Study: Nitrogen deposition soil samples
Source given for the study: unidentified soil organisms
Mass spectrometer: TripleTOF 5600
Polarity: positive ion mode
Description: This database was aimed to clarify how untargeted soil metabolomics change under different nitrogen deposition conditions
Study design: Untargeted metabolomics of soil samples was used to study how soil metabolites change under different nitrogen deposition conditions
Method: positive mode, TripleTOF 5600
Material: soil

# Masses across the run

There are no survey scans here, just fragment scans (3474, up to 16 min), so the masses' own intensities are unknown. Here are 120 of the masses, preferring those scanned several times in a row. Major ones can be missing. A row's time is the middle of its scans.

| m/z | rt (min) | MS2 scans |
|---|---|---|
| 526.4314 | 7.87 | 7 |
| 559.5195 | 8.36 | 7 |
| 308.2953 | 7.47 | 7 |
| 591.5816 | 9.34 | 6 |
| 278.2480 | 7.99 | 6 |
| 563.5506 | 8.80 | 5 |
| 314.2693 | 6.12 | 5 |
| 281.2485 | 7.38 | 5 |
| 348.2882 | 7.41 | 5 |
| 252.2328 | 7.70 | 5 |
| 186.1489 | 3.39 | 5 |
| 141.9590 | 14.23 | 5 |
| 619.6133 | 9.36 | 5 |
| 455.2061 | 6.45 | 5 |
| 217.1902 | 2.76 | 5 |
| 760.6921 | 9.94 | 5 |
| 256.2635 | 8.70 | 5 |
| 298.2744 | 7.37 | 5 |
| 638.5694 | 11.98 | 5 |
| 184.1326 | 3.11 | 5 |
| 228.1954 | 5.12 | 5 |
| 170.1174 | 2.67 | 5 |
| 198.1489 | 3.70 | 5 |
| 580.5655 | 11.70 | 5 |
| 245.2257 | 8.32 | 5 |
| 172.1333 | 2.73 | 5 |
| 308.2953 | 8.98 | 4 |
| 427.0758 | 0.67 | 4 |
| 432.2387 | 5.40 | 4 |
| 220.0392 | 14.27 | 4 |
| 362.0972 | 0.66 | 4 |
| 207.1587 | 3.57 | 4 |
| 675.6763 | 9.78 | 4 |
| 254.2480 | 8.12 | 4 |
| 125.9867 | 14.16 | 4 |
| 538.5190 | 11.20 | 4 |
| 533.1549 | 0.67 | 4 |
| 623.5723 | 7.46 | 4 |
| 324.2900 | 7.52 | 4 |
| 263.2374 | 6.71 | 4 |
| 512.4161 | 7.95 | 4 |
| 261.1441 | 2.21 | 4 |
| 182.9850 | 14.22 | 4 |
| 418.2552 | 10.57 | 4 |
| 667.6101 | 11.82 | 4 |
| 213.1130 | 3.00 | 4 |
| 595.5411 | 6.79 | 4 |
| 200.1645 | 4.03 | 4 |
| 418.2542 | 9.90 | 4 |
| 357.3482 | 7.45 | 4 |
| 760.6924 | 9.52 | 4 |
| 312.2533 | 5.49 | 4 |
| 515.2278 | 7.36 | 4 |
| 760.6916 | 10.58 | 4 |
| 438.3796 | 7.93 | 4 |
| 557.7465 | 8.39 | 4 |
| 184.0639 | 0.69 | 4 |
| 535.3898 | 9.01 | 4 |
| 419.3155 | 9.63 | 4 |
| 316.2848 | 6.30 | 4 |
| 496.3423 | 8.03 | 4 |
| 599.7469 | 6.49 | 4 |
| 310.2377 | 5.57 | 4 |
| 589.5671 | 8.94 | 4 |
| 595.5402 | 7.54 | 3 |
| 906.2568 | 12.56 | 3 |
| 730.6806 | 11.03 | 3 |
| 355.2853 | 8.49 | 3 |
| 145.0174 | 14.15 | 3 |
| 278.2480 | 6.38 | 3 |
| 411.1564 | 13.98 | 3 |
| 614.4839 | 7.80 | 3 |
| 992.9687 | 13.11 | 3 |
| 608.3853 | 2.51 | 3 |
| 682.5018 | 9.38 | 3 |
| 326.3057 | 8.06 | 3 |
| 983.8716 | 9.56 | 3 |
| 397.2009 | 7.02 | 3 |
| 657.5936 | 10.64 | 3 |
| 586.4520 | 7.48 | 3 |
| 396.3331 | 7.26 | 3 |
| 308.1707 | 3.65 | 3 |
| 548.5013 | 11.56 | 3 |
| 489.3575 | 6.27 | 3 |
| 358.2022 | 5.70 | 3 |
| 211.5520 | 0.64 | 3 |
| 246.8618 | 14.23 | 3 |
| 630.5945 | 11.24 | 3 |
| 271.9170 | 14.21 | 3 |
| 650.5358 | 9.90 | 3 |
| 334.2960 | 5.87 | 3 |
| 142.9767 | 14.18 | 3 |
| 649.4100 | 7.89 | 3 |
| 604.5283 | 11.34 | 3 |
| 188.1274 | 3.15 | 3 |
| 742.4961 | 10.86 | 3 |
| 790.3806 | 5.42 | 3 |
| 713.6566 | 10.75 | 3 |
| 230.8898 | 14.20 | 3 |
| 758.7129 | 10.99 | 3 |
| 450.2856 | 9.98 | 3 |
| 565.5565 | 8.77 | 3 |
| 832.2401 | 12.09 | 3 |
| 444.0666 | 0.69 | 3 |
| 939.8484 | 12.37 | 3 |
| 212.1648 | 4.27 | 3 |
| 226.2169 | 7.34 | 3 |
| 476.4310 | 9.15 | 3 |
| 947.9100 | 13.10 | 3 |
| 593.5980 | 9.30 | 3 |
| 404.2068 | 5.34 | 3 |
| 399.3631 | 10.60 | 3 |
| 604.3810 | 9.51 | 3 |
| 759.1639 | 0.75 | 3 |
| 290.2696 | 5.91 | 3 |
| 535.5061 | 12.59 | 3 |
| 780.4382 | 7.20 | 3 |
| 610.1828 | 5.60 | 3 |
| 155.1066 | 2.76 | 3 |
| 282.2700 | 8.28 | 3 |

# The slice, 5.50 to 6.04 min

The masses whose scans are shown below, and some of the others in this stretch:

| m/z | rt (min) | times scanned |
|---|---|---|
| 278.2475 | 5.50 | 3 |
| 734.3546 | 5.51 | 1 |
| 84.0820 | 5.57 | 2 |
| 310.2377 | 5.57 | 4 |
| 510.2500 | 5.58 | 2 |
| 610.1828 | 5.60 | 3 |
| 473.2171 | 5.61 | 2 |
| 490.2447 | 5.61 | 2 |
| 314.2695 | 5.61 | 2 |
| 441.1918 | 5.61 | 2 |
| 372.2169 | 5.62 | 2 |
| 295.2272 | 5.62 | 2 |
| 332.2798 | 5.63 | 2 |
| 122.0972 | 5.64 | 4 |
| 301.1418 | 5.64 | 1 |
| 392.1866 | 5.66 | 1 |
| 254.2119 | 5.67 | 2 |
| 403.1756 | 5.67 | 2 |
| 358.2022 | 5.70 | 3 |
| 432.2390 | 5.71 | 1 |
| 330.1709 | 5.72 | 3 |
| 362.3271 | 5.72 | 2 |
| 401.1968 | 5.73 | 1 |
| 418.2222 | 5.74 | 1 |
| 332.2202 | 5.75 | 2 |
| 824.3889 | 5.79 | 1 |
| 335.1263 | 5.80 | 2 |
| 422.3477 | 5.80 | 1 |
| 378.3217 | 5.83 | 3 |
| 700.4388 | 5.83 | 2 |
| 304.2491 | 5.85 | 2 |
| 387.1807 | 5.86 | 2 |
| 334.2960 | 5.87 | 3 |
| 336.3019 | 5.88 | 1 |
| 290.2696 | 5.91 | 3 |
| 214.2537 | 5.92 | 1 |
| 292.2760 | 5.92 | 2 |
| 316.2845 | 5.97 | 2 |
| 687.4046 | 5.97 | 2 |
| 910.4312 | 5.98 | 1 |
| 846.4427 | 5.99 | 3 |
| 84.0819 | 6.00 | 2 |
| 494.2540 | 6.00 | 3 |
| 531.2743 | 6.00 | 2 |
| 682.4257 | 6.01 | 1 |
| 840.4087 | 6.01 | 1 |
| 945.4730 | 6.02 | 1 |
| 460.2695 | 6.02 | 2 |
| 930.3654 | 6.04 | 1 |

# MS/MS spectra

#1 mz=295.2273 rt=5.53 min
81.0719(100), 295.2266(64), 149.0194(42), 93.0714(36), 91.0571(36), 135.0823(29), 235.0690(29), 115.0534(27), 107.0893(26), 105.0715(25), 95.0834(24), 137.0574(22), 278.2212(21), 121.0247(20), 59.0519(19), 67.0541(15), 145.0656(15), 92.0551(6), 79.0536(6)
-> Composition C18H31O3+; not identified further. Much of the strong signal is not assigned to this ion.

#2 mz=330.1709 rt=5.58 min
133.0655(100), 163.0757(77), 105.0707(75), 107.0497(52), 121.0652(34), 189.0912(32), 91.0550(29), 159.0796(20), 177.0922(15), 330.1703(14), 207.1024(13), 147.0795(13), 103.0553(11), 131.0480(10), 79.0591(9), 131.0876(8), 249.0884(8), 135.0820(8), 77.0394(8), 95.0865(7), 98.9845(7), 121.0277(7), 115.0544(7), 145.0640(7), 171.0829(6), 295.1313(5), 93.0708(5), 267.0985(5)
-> [M+NH4]+ of C19H20O4; a weak lead is c1cc(OCC2CO2)ccc1Cc1ccc(OCC2CO2)cc1 or something close to it. Class: Benzene and substituted derivatives.
Structure candidates for C19H20O4 [M+NH4]+, most likely first: c1cc(OCC2CO2)ccc1Cc1ccc(OCC2CO2)cc1 (30%); c1ccc(OCC2CO2)c(Cc2ccccc2OCC2CO2)c1 (12%); c1ccc(OCC2CO2)c(Cc2ccc(OCC3CO3)cc2)c1 (7%); none of these (51%)
Assigned peaks: 330.1703 = C19H24NO4+ (precursor); 295.1313 = C19H19O3+ (loss of H2O + NH3); 207.1024 = C12H15O3+; 189.0912 = C12H13O2+; 177.0922 = C11H13O2+; 163.0757 = C10H11O2+; 159.0796 = C11H11O+; 147.0795 = C10H11O+; 145.0640 = C10H9O+; 133.0655 = C9H9O+; 131.0480 = C9H7O+; 121.0652 = C8H9O+; 121.0277 = C7H5O2+; 115.0544 = C9H7+; 107.0497 = C7H7O+; 105.0707 = C8H9+; 103.0553 = C8H7+; 95.0865 = C7H11+; 93.0708 = C7H9+; 91.0550 = C7H7+; 77.0394 = C6H5+

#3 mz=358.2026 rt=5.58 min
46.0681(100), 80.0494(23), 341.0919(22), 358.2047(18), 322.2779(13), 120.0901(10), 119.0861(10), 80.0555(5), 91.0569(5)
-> Best ion formula, uncertain: C21H28NO4+. Much of the strong signal is not assigned to this ion.

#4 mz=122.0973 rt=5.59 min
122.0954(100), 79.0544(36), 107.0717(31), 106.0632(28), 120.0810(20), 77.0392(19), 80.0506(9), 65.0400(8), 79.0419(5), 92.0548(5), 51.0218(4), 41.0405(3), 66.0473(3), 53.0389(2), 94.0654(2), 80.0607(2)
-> Ion C8H12N+, likely [M+H]+ of C8H11N; structure open.

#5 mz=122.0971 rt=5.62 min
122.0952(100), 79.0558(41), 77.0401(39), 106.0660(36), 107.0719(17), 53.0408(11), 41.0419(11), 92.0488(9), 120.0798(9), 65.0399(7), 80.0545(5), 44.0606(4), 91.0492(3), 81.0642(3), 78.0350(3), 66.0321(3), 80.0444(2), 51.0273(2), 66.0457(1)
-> Best ion formula, uncertain: C8H12N+. This scan alone may not settle the call.

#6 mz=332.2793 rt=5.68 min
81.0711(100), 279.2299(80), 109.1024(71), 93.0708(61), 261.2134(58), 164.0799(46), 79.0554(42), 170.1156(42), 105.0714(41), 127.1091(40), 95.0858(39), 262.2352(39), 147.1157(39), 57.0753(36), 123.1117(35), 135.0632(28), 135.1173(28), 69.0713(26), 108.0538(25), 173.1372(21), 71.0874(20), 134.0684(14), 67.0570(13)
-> Best ion formula, uncertain: C18H38NO4+.

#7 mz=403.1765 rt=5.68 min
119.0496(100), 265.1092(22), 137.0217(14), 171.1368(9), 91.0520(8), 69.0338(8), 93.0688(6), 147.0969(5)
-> Best ion formula, uncertain: C22H27O7+.
Assigned peaks: 171.1368 = C10H19O2+; 119.0496 = C8H7O+; 93.0688 = C7H9+; 69.0338 = C4H5O+

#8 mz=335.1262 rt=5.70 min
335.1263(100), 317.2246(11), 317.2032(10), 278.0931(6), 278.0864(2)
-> Best ion formula, uncertain: C19H20NaO4+. This scan alone may not settle the call.

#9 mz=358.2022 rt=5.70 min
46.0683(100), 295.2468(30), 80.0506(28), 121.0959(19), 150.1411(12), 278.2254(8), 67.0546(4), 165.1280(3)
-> Best ion formula, uncertain: C21H28NO4+. This scan alone may not settle the call. Much of the strong signal is not assigned to this ion.

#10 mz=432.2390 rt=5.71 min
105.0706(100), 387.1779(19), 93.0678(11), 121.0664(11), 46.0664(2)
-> Best ion formula, uncertain: C24H34NO6+.
Assigned peaks: 387.1779 = C22H27O6+ (loss of C2H7N); 105.0706 = C8H9+

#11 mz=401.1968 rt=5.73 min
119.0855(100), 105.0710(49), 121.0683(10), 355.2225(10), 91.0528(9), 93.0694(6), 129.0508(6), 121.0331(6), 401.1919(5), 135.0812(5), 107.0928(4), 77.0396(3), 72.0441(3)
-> [M+H]+ of C23H28O6; a weak lead is CCc1ccc(C2OC3COC(c4ccc(C)cc4)OC3C(C(O)CO)O2)cc1 or something close to it.
Structure candidates for C23H28O6 [M+H]+, most likely first: CCc1ccc(C2OC3COC(c4ccc(C)cc4)OC3C(C(O)CO)O2)cc1 (18%); CCc1ccc(C2OCC3OC(c4ccc(C)cc4)OC(C(O)CO)C3O2)cc1 (13%); Cc1ccc(C2OCC3OC(c4ccc(C)c(C)c4)OC(C(O)CO)C3O2)cc1 (10%); Cc1ccc(C2OC3COC(c4ccc(C)c(C)c4)OC3C(C(O)CO)O2)cc1 (6%); none of these (53%)
Assigned peaks: 401.1919 = C23H29O6+ (precursor); 135.0812 = C9H11O+; 119.0855 = C9H11+; 105.0710 = C8H9+; 93.0694 = C7H9+

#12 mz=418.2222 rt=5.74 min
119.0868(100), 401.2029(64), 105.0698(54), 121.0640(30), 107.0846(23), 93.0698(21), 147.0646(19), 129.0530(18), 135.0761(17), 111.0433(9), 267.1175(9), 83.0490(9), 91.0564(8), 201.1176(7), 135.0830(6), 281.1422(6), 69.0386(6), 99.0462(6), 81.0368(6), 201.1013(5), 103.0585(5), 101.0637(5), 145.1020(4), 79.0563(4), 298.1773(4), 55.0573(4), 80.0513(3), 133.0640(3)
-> Comes out with scan 11, and the two masses fit one molecule, C23H28O6, as [M+H]+ there and [M+NH4]+ here. So this ion is probably C23H32NO6+.
Structure candidates for C23H28O6 [M+NH4]+, most likely first: Cc1ccc(C2OCC3OC(c4ccc(C)c(C)c4)OC(C(O)CO)C3O2)cc1 (5%); CCc1ccc(C2OC3COC(c4ccc(C)cc4)OC3C(C(O)CO)O2)cc1 (5%); none of these (90%)
Assigned peaks: 147.0646 = C6H11O4+; 145.1020 = C11H13+; 121.0640 = C8H9O+; 119.0868 = C9H11+; 111.0433 = C6H7O2+; 107.0846 = C8H11+; 105.0698 = C8H9+; 93.0698 = C7H9+; 83.0490 = C5H7O+

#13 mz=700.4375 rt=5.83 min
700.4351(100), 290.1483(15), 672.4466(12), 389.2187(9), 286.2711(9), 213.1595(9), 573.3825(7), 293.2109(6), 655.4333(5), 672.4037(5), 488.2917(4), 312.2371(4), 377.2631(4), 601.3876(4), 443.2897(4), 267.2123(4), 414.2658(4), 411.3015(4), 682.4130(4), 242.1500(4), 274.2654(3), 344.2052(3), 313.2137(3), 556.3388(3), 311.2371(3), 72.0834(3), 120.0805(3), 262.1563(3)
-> Mass differences fit C2H4 to 672.4037. Small ions: 120.0805 C8H10N+. No confident formula. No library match.

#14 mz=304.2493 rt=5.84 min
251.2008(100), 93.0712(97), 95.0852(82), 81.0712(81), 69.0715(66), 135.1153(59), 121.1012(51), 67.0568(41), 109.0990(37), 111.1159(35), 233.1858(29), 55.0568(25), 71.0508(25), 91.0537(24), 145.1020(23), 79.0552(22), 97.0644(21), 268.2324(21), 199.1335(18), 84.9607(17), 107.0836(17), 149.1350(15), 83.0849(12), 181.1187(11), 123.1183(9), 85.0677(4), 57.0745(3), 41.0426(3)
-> Best ion formula, uncertain: C16H34NO4+. This ion alone may not settle the call.

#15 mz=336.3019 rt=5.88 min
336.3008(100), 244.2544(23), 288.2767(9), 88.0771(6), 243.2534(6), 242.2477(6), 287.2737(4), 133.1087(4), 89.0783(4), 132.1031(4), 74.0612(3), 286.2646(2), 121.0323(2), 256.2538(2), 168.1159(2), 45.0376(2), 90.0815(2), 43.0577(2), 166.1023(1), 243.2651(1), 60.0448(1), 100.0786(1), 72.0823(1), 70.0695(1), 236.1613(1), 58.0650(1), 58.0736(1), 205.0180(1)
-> Best ion formula, uncertain: C18H40NO4+. The selected precursor is its M+2 isotope peak.

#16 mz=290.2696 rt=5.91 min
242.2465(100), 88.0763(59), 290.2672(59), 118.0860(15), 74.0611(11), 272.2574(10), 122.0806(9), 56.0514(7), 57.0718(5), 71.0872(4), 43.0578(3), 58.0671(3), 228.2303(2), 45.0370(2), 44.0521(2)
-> Best ion formula, uncertain: C16H36NO3+.
Assigned peaks: 290.2672 = C16H36NO3+ (precursor); 272.2574 = C16H34NO2+ (loss of H2O); 242.2465 = C15H32NO+ (loss of CH4O2); 122.0806 = C4H12NO3+; 118.0860 = C5H12NO2+; 88.0763 = C4H10NO+; 74.0611 = C3H8NO+

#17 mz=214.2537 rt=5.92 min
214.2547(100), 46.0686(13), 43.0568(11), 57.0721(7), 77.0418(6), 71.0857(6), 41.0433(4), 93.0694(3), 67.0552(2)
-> Small ions: 71.0857 C5H11+. No confident formula. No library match.

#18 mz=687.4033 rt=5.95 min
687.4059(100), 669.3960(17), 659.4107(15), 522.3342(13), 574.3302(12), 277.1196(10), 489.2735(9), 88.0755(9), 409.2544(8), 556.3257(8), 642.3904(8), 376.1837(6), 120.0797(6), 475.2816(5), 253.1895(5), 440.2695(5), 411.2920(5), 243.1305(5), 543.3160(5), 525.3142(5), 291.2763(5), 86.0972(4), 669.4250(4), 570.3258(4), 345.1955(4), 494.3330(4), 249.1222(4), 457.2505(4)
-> Formula C44H51FN4O2 ([M+H]+), rings plus double bonds: 21. No structure assigned.
Assigned peaks: 687.4059 = C44H52FN4O2+ (precursor); 669.3960 = C44H50FN4O+ (loss of H2O); 659.4107 = C43H52FN4O+ (loss of CO); 642.3904 = C43H49FN3O+ (loss of CH3NO); 570.3258 = C39H41FN3+; 556.3257 = C39H41FN2+•; 522.3342 = C36H44NO2+; 489.2735 = C34H34FN2+; 475.2816 = C35H36F+; 411.2920 = C25H36FN4+; 291.2763 = C14H35N4O2+; 277.1196 = C17H15N3O+•; 253.1895 = C14H25N2O2+; 243.1305 = C15H16FN2+; 120.0797 = C8H10N+; 88.0755 = C4H10NO+; 86.0972 = C5H12N+

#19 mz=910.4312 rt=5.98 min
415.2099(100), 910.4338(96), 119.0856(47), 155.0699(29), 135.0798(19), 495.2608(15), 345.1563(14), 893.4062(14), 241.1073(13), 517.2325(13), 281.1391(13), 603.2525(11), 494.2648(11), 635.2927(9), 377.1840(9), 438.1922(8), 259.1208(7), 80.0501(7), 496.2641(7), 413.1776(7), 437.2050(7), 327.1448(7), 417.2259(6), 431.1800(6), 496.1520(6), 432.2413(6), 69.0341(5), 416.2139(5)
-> Mass differences fit NH3 to 893.4062. Small ions: 119.0856 C9H11+, 80.0501 C5H6N+. No confident formula. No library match.

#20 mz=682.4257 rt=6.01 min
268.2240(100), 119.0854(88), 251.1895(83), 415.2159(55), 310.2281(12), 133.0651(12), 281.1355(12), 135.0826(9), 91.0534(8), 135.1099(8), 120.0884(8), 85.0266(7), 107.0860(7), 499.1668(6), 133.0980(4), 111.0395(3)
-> Small ions: 119.0854 C9H11+, 107.0860 C8H11+. No confident formula. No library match.

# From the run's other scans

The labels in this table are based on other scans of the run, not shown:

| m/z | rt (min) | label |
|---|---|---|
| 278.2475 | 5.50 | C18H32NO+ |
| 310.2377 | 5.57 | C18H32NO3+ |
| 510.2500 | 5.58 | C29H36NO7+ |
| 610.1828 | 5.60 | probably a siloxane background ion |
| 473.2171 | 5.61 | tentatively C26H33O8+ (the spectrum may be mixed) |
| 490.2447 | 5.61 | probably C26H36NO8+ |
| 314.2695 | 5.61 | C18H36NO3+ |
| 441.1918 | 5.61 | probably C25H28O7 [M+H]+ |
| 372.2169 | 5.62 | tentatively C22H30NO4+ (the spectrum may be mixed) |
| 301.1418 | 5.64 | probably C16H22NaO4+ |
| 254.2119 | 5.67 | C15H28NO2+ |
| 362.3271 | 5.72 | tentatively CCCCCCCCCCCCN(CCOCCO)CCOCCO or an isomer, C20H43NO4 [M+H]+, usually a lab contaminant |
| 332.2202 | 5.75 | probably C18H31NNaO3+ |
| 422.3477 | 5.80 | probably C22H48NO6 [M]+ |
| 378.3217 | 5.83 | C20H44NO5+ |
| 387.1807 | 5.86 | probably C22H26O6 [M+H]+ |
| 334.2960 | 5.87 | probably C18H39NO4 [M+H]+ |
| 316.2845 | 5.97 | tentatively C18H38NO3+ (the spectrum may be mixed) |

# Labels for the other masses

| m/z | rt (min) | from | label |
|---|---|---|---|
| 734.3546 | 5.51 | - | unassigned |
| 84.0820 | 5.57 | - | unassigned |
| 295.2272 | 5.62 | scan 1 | probably C18H31O3+ (the spectrum may be mixed) |
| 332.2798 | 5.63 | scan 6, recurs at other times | tentatively C18H38NO4+ (perhaps background, or a peak's tail) |
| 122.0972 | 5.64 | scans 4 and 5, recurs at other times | probably C8H11N [M+H]+ (perhaps background, or a peak's tail) |
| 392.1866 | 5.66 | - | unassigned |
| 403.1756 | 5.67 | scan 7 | tentatively C22H27O7+ |
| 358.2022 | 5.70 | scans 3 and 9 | tentatively C21H28NO4+ (the spectrum may be mixed) |
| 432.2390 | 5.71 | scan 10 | tentatively C24H34NO6+ |
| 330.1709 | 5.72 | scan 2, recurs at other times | tentatively c1cc(OCC2CO2)ccc1Cc1ccc(OCC2CO2)cc1 or an isomer, C19H20O4 [M+NH4]+, usually a lab contaminant (perhaps background, or a peak's tail) |
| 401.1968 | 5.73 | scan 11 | tentatively CCc1ccc(C2OC3COC(c4ccc(C)cc4)OC3C(C(O)CO)O2)cc1 or an isomer, C23H28O6 [M+H]+ |
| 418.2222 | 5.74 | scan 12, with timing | probably [M+NH4]+ of the molecule that gives 401.1968 (C23H28O6) |
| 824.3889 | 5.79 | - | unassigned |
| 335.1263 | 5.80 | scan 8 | tentatively C19H20NaO4+ |
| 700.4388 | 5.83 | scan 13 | unassigned |
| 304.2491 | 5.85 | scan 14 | tentatively C16H34NO4+ |
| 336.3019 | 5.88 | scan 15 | perhaps an isotope peak of C18H40NO4+ |
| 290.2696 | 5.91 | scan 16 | tentatively C16H36NO3+ |
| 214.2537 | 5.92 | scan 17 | unassigned |
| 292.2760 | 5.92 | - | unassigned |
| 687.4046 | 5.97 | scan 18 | probably C44H51FN4O2 [M+H]+ |
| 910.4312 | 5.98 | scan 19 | unassigned |
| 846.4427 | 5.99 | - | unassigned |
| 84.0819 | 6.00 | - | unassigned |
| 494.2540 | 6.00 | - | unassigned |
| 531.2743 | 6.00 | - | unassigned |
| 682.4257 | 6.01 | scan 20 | unassigned |
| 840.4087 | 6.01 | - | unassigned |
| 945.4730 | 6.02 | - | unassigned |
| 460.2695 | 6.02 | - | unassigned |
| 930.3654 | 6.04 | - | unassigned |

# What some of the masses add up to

- At 5.73 min, 2 masses probably come from one molecule, tentatively CCc1ccc(C2OC3COC(c4ccc(C)cc4)OC3C(C(O)CO)O2)cc1 or an isomer (C23H28O6): 401.1968 [M+H]+ and 418.2222 [M+NH4]+.